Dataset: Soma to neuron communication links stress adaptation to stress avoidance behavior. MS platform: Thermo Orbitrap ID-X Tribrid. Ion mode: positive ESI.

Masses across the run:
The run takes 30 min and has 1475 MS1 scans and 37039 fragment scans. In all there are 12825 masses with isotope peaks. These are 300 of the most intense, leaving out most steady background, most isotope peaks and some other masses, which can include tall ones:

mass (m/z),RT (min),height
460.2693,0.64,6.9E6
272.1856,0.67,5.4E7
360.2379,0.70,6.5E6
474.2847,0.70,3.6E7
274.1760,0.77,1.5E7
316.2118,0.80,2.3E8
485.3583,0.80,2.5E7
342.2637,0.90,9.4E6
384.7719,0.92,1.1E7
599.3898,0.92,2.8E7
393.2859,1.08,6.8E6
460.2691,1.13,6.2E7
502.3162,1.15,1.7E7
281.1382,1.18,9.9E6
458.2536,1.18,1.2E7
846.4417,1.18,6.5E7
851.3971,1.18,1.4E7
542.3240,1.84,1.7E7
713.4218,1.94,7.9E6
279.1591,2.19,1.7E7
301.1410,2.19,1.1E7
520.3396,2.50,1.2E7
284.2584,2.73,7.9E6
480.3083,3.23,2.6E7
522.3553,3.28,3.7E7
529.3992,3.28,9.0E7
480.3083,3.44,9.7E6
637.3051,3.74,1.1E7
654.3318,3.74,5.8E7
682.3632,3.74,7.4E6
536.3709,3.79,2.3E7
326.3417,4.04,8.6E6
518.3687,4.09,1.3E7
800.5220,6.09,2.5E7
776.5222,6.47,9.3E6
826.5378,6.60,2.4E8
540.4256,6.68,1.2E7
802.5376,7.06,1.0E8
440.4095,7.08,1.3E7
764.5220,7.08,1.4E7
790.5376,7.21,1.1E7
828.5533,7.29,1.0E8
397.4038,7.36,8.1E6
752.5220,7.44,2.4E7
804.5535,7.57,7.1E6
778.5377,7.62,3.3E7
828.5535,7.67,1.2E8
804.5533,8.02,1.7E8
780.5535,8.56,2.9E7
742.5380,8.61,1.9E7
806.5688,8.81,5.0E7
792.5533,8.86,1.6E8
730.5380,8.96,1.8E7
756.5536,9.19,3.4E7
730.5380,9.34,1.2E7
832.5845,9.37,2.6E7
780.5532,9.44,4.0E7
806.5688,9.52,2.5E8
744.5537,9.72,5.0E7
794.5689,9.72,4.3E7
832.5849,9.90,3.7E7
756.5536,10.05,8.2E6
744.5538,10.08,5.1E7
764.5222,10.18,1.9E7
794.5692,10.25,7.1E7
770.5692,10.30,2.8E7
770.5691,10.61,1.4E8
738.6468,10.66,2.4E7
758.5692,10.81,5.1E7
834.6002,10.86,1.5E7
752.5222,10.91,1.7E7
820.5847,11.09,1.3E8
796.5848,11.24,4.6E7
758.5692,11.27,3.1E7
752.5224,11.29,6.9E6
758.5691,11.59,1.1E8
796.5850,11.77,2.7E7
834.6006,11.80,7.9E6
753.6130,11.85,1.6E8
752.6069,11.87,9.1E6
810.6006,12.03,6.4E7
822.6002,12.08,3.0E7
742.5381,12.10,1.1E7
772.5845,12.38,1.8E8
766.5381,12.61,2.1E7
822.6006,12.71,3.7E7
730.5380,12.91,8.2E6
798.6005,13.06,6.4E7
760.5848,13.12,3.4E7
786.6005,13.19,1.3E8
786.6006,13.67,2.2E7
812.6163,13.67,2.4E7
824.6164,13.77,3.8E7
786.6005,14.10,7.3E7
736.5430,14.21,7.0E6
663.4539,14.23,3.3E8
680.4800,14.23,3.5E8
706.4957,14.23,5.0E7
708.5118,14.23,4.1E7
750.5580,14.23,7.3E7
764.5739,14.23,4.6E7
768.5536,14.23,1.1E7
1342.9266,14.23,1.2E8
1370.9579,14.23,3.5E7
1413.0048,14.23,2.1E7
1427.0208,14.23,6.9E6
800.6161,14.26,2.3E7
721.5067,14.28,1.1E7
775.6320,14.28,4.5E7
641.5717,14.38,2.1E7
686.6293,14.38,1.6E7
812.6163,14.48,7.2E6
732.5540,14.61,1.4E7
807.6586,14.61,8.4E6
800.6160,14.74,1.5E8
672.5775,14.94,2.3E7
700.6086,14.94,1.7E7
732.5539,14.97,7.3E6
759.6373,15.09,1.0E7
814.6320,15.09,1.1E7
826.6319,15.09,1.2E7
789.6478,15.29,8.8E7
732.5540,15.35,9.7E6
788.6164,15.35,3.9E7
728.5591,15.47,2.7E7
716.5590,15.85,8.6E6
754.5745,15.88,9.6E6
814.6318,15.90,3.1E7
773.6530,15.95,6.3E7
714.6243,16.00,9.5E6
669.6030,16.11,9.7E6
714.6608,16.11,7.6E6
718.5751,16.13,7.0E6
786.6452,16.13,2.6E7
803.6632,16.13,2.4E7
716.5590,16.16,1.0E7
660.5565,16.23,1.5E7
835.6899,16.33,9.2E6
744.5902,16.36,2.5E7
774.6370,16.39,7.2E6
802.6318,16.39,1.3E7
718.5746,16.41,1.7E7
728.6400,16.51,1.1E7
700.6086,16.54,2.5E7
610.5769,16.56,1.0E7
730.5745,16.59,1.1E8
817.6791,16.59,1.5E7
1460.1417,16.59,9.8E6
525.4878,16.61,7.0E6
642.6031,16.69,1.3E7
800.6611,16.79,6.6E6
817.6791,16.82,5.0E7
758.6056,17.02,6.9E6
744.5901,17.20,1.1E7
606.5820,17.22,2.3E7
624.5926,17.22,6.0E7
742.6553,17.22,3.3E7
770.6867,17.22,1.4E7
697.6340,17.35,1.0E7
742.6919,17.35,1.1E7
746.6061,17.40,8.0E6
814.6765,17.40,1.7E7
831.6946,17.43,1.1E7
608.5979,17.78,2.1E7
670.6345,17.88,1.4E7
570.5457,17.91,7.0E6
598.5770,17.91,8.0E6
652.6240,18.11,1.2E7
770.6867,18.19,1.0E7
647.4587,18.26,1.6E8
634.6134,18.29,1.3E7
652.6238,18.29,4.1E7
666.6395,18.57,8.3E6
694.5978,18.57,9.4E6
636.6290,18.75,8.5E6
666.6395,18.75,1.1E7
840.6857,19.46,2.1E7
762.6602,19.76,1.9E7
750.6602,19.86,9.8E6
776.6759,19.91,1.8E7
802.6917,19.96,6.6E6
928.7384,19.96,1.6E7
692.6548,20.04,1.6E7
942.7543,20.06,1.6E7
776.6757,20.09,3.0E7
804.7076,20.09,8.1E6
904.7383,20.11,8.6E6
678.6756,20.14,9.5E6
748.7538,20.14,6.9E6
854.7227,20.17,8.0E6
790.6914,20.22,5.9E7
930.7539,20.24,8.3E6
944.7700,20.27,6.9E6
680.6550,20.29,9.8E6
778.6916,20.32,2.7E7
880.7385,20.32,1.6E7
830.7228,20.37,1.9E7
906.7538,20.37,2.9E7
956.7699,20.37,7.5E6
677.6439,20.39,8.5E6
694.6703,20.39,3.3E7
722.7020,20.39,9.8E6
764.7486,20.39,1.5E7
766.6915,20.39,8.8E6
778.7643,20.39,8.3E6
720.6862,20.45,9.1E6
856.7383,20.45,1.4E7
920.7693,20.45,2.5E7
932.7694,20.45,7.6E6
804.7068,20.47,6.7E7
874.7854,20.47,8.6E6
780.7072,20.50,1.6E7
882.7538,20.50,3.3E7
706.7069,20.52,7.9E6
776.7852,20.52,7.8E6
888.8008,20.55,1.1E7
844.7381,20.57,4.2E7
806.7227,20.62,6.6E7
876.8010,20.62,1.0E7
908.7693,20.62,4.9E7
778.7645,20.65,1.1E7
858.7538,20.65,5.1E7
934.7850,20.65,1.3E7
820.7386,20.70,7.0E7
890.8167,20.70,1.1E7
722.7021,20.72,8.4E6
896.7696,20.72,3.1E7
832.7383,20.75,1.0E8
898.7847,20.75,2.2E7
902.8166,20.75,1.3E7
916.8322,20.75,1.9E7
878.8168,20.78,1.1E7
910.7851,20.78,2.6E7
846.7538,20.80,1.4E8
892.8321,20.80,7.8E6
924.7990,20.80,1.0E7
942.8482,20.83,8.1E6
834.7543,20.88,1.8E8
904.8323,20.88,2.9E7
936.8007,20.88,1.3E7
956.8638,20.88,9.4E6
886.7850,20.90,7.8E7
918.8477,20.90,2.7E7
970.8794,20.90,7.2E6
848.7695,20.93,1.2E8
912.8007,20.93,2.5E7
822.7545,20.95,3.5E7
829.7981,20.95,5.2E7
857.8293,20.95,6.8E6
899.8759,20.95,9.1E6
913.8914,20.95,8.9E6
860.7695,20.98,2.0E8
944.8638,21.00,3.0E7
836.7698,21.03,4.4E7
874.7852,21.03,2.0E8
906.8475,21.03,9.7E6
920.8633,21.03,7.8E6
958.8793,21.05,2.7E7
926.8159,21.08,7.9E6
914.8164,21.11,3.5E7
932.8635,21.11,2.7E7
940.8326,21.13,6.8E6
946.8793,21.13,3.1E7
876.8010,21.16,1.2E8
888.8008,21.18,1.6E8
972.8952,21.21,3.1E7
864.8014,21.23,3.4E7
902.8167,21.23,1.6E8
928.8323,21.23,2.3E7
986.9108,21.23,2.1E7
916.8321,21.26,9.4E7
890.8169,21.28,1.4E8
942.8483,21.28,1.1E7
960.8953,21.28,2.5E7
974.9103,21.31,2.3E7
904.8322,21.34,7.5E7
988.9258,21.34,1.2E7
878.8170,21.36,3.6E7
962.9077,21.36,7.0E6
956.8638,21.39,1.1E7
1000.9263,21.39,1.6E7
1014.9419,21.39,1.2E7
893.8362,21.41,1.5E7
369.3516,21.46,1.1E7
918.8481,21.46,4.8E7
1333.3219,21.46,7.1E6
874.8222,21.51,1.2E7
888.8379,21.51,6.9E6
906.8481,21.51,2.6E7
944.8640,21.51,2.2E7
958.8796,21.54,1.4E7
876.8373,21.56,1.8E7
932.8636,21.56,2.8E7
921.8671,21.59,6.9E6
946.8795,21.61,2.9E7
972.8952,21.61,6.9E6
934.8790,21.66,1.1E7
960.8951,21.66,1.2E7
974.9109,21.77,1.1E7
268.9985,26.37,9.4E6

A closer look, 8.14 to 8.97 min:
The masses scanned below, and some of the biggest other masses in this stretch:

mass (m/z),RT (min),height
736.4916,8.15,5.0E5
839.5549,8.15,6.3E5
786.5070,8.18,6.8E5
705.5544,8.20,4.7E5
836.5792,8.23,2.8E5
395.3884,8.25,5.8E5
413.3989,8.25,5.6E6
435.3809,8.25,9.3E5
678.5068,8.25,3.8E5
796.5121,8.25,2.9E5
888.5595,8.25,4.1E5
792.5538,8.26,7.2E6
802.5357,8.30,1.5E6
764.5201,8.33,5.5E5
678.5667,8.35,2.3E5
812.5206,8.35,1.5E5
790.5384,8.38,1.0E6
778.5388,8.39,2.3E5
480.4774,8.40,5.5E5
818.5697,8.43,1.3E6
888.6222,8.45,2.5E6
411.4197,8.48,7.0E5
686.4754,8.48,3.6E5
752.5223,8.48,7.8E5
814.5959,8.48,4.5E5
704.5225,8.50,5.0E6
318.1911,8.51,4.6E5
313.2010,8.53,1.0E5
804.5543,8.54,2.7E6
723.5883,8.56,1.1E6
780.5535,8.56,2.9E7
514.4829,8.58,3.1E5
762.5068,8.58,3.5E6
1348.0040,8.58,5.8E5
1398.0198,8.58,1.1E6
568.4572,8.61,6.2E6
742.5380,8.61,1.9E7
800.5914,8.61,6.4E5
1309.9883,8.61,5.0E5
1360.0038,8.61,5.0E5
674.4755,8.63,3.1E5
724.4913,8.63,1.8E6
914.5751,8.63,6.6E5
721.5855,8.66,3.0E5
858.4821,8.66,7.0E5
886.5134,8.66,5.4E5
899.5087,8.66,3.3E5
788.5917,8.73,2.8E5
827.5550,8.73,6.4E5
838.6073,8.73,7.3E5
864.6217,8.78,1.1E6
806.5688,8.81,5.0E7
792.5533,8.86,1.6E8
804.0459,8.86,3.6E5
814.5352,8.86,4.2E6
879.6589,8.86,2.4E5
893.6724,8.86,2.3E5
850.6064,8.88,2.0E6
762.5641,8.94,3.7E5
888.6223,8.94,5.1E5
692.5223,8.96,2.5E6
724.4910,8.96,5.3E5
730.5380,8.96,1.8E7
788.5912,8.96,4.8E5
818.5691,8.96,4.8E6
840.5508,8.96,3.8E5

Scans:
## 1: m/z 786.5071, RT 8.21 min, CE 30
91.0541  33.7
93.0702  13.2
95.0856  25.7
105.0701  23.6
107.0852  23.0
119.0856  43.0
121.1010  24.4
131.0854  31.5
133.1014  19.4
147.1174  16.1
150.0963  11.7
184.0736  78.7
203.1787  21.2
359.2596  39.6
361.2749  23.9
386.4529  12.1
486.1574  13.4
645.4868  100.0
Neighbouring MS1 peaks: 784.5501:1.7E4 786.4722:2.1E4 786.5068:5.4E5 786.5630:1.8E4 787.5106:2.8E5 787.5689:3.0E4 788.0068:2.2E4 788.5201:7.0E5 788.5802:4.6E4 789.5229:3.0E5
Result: Ion formula C45H73NO8P+; adduct and structure open. Class: Glycerophospholipids.

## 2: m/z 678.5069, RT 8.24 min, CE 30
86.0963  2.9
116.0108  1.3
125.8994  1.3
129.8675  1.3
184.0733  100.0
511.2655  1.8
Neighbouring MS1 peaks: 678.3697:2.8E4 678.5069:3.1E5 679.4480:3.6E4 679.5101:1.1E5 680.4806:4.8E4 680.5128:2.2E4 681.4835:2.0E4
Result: [M+H]+ of PC 28:0, C36H72NO8P (rule-based lipid annotation).

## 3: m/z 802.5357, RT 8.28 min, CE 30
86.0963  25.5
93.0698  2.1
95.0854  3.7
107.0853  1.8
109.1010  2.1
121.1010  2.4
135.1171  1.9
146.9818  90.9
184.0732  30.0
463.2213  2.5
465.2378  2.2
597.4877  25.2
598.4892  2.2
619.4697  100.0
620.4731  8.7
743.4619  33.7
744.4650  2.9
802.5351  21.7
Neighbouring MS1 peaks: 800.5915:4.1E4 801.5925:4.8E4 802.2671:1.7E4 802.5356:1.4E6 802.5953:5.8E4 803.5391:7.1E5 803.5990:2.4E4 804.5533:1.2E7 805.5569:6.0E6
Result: Likely formula C44H78NO8P ([M+Na]+, ion C44H78NNaO8P+). Class: Glycerophospholipids.

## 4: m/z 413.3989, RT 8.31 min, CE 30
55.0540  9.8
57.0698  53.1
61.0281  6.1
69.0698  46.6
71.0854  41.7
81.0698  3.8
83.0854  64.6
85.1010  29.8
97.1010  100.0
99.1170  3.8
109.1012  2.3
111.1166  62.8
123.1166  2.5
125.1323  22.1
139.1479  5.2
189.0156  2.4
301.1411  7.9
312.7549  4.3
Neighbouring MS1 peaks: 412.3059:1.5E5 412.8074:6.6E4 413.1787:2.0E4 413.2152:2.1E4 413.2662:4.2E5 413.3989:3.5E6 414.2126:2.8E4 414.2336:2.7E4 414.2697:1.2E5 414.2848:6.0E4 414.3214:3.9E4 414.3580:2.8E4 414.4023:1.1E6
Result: Likely formula C26H52O3 ([M+H]+, ion C26H53O3+).

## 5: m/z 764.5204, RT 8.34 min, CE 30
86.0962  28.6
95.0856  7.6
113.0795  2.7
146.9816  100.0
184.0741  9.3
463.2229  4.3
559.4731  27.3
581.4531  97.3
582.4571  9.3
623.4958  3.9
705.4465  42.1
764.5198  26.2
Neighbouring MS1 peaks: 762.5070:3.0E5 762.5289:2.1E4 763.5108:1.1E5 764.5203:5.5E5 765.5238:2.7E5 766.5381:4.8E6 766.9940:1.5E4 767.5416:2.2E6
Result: Likely formula C41H76NO8P ([M+Na]+, ion C41H76NNaO8P+). Class: Glycerophospholipids.

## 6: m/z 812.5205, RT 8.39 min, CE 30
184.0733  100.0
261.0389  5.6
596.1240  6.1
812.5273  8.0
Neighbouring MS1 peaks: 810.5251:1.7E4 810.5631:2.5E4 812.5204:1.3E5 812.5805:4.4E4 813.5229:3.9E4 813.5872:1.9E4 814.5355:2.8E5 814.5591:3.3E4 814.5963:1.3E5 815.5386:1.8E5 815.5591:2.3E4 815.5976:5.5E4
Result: Ion formula C45H76NNaO8P+; adduct and structure open. Class: Glycerophospholipids. This ion alone may not settle the call.

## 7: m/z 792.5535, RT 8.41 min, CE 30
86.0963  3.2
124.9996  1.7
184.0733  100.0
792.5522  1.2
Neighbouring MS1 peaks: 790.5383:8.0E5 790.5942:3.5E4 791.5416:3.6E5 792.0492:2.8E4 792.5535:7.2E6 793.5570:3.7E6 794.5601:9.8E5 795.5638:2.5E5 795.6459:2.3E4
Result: Ion formula probably C45H79NO8P+.

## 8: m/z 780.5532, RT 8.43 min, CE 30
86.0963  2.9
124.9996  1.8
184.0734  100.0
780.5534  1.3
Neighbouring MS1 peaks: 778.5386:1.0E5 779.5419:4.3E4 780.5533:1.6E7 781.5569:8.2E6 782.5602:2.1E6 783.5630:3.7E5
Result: Likely formula C44H78NO8P ([M+H]+, ion C44H79NO8P+). Class: Glycerophospholipids.

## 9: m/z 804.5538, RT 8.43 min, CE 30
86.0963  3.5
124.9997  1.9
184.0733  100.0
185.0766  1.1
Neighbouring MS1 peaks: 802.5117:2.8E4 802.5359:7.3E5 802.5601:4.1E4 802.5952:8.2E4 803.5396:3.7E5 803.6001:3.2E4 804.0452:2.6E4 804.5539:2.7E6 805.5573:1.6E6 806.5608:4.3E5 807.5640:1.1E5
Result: [M+H]+ of PC 38:7, C46H78NO8P.

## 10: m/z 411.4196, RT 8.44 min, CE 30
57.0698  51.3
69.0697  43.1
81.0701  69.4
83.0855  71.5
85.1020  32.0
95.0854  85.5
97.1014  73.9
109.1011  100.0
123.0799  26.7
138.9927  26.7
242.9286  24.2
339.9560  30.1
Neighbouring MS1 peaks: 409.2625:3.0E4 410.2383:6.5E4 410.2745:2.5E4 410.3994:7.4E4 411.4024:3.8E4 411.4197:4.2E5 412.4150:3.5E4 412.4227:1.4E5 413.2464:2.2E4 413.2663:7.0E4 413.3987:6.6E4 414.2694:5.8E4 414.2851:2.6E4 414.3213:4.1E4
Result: Likely formula C27H54O2 ([M+H]+, ion C27H55O2+).

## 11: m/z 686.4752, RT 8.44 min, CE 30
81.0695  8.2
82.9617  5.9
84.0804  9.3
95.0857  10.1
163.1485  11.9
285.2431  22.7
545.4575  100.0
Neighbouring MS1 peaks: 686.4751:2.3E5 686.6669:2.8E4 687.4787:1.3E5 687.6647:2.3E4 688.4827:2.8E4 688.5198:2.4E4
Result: Lipid: PE 32:3 (C37H68NO8P, [M+H]+). Only the total of carbons and double bonds is known.

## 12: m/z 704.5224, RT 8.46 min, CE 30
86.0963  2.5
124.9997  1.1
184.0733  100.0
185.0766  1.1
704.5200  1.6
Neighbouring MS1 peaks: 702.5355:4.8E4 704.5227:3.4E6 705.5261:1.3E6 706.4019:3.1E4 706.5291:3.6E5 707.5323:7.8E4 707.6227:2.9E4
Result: Likely formula C38H74NO8P ([M+H]+, ion C38H75NO8P+). Class: Glycerophospholipids.

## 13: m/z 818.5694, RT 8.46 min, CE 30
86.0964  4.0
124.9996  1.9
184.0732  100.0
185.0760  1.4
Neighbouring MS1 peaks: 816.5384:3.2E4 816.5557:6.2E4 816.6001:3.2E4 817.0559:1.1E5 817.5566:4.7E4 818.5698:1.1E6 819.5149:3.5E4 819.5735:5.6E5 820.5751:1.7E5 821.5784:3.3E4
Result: Likely formula C47H80NO8P ([M+H]+, ion C47H81NO8P+). Class: Glycerophospholipids.

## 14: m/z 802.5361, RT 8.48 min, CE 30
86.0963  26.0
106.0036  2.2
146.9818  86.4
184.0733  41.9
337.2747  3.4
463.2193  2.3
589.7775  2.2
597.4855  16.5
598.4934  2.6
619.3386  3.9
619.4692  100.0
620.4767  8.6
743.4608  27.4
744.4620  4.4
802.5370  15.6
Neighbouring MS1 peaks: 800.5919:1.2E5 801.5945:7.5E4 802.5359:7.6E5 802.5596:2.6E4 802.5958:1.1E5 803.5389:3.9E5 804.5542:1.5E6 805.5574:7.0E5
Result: Likely formula C44H78NO8P ([M+Na]+, ion C44H78NNaO8P+). Class: Glycerophospholipids.

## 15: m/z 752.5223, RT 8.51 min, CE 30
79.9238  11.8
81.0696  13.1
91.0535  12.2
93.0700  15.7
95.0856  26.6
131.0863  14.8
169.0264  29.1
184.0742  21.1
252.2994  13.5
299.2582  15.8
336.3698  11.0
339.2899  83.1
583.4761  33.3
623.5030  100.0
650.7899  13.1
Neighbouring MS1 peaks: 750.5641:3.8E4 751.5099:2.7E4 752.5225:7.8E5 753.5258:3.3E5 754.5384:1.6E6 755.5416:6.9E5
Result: Ion formula C42H75NO8P+; adduct and structure open. Class: Glycerophospholipids.

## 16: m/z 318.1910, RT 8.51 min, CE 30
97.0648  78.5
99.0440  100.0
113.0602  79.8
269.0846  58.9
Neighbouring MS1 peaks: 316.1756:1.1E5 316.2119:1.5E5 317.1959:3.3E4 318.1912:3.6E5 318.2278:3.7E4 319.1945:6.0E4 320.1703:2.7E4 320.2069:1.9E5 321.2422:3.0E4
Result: Ion formula C15H28NO6+; adduct and structure open.

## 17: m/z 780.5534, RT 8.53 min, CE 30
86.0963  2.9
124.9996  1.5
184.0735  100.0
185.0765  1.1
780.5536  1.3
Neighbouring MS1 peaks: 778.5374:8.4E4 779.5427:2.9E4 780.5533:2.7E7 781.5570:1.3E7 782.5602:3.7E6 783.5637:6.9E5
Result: Likely formula C44H78NO8P ([M+H]+, ion C44H79NO8P+). Class: Glycerophospholipids.

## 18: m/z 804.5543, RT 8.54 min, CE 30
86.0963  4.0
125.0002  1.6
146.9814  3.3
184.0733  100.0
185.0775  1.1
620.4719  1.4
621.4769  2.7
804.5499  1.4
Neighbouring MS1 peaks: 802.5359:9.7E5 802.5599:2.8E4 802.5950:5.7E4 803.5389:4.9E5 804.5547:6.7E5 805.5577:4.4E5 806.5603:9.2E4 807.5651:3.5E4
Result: [M+H]+ of PC 38:7, C46H78NO8P.

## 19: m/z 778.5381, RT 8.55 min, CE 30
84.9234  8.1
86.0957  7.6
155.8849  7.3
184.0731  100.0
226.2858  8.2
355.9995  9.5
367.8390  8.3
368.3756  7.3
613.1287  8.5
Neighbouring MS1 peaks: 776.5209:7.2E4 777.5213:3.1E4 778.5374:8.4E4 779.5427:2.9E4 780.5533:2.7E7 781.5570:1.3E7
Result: [M+H]+ of PC 36:6, C44H76NO8P (rule-based lipid annotation).

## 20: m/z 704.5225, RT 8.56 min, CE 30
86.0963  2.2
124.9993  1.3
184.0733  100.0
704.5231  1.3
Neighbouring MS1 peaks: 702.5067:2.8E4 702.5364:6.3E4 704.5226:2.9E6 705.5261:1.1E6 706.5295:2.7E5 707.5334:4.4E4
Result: [M+H]+ of PC 30:1, C38H74NO8P.

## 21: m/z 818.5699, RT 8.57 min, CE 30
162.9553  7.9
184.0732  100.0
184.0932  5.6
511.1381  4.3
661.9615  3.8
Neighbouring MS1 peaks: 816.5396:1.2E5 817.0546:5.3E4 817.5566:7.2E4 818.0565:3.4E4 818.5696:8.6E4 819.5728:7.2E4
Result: Ion formula probably C47H81NO8P+. Class: Glycerophospholipids.

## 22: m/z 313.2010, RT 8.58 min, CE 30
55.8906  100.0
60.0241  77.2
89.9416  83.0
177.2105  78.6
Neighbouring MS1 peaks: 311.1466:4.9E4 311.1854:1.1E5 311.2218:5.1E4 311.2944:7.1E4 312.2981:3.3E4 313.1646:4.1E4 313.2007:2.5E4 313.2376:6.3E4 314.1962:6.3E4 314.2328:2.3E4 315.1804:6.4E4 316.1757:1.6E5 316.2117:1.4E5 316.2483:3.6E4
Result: Ion formula probably C17H29O5+. This ion alone may not settle the call. Much of the strong signal is not assigned to this ion. The spectrum may be mixed.

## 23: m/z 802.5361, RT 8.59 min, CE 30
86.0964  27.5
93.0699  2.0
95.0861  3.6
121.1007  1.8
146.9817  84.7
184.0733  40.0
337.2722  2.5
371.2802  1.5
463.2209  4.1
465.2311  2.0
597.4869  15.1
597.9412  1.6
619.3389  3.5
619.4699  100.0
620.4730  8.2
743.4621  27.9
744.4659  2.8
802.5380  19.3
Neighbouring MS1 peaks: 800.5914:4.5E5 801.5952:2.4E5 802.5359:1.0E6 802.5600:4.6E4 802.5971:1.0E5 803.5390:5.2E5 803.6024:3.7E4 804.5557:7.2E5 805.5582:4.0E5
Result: Likely formula C44H78NO8P ([M+Na]+, ion C44H78NNaO8P+). Class: Glycerophospholipids.

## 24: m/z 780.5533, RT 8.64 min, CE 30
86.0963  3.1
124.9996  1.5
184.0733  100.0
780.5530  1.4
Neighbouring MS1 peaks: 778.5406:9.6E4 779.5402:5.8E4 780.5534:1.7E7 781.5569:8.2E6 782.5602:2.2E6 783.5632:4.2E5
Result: Likely formula C44H78NO8P ([M+H]+, ion C44H79NO8P+). Class: Glycerophospholipids.

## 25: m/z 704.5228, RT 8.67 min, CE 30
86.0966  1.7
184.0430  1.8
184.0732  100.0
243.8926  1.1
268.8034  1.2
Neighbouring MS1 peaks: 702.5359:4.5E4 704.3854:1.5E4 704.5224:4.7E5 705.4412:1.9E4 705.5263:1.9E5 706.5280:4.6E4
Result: Level 3: PC 30:1 | C38H74NO8P | [M+H]+.

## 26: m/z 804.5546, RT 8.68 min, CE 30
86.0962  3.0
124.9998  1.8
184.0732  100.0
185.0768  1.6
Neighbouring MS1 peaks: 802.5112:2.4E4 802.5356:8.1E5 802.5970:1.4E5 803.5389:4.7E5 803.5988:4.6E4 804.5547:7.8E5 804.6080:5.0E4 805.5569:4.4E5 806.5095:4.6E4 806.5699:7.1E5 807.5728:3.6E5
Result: [M+H]+ of PC 38:7, C46H78NO8P.

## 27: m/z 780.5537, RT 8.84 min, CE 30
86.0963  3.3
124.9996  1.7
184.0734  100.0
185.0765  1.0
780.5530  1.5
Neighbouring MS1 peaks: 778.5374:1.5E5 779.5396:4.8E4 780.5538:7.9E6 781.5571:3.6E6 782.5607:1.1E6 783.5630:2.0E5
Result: Likely formula C44H78NO8P ([M+H]+, ion C44H79NO8P+). Class: Glycerophospholipids.

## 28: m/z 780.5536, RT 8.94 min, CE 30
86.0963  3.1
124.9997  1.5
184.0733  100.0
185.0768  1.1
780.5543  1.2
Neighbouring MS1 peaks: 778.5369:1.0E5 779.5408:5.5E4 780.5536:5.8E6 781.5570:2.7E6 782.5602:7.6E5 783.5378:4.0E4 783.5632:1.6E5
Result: Likely formula C44H78NO8P ([M+H]+, ion C44H79NO8P+). Class: Glycerophospholipids.

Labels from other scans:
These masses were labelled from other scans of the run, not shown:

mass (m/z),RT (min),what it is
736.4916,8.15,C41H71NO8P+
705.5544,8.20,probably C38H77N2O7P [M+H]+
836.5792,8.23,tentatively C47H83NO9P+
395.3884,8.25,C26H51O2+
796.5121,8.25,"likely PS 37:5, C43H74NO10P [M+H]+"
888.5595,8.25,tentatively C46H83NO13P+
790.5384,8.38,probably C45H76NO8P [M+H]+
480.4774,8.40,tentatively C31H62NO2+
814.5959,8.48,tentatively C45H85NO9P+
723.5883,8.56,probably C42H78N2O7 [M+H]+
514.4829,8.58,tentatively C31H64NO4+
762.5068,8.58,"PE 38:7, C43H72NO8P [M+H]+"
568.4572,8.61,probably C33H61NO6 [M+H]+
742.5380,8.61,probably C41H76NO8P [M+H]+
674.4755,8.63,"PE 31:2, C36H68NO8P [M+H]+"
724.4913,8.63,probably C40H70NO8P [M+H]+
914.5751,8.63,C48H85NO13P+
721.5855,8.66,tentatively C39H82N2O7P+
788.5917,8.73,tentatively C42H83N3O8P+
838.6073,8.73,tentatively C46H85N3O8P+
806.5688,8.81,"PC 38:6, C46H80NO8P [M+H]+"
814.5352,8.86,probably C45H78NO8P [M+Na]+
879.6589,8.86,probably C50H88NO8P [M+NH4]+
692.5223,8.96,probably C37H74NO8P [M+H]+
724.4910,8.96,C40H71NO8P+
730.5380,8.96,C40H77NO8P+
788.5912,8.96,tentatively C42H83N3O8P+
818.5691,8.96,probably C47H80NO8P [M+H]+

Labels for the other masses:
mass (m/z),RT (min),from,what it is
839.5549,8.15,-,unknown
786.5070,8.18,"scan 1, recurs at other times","C45H73NO8P+ (perhaps background, or a peak's tail)"
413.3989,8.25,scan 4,probably C26H52O3 [M+H]+
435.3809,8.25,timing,probably [M+Na]+ of the molecule that gives 413.3989 (C26H52O3)
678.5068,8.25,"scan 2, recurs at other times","PC 28:0, C36H72NO8P [M+H]+ (perhaps background, or a peak's tail)"
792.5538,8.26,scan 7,tentatively C45H79NO8P+
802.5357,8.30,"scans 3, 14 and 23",probably C44H78NO8P [M+Na]+
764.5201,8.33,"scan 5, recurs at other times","probably C41H76NO8P [M+Na]+ (perhaps background, or a peak's tail)"
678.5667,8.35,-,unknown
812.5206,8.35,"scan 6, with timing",probably [M+Na]+ of the molecule that gives 790.5384 (C45H76NO8P)
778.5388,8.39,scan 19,"PC 36:6, C44H76NO8P [M+H]+"
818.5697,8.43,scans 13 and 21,probably C47H80NO8P [M+H]+
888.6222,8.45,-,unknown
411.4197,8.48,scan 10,probably C27H54O2 [M+H]+
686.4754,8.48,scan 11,"PE 32:3, C37H68NO8P [M+H]+"
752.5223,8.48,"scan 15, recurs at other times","C42H75NO8P+ (perhaps background, or a peak's tail)"
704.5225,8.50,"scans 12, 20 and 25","PC 30:1, C38H74NO8P [M+H]+"
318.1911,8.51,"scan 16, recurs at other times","C15H28NO6+ (perhaps background, or a peak's tail)"
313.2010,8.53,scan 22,tentatively C17H29O5+ (the spectrum may be mixed)
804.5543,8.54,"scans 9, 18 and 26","PC 38:7, C46H78NO8P [M+H]+"
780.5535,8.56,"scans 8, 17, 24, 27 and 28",probably C44H78NO8P [M+H]+
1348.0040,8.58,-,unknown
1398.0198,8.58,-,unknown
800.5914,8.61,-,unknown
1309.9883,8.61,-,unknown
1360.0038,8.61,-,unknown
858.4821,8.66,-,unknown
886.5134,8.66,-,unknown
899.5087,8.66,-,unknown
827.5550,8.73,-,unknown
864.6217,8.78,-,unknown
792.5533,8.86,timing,probably [M+H]+ of the molecule that gives 814.5352 (C45H78NO8P)
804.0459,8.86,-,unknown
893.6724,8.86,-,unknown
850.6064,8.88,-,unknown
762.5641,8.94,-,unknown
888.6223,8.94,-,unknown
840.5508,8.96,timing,probably [M+Na]+ of the molecule that gives 818.5691 (C47H80NO8P)

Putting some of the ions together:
- At 8.25 min, 2 masses probably come from one molecule, C26H52O3: 413.3989 [M+H]+ and 435.3809 [M+Na]+.
- At 8.38 min, 2 masses probably come from one molecule, C45H76NO8P: 790.5384 [M+H]+ and 812.5206 [M+Na]+.
- At 8.86 min, 2 masses probably come from one molecule, C45H78NO8P: 814.5352 [M+Na]+ and 792.5533 [M+H]+.
- At 8.96 min, 2 masses probably come from one molecule, C47H80NO8P: 818.5691 [M+H]+ and 840.5508 [M+Na]+.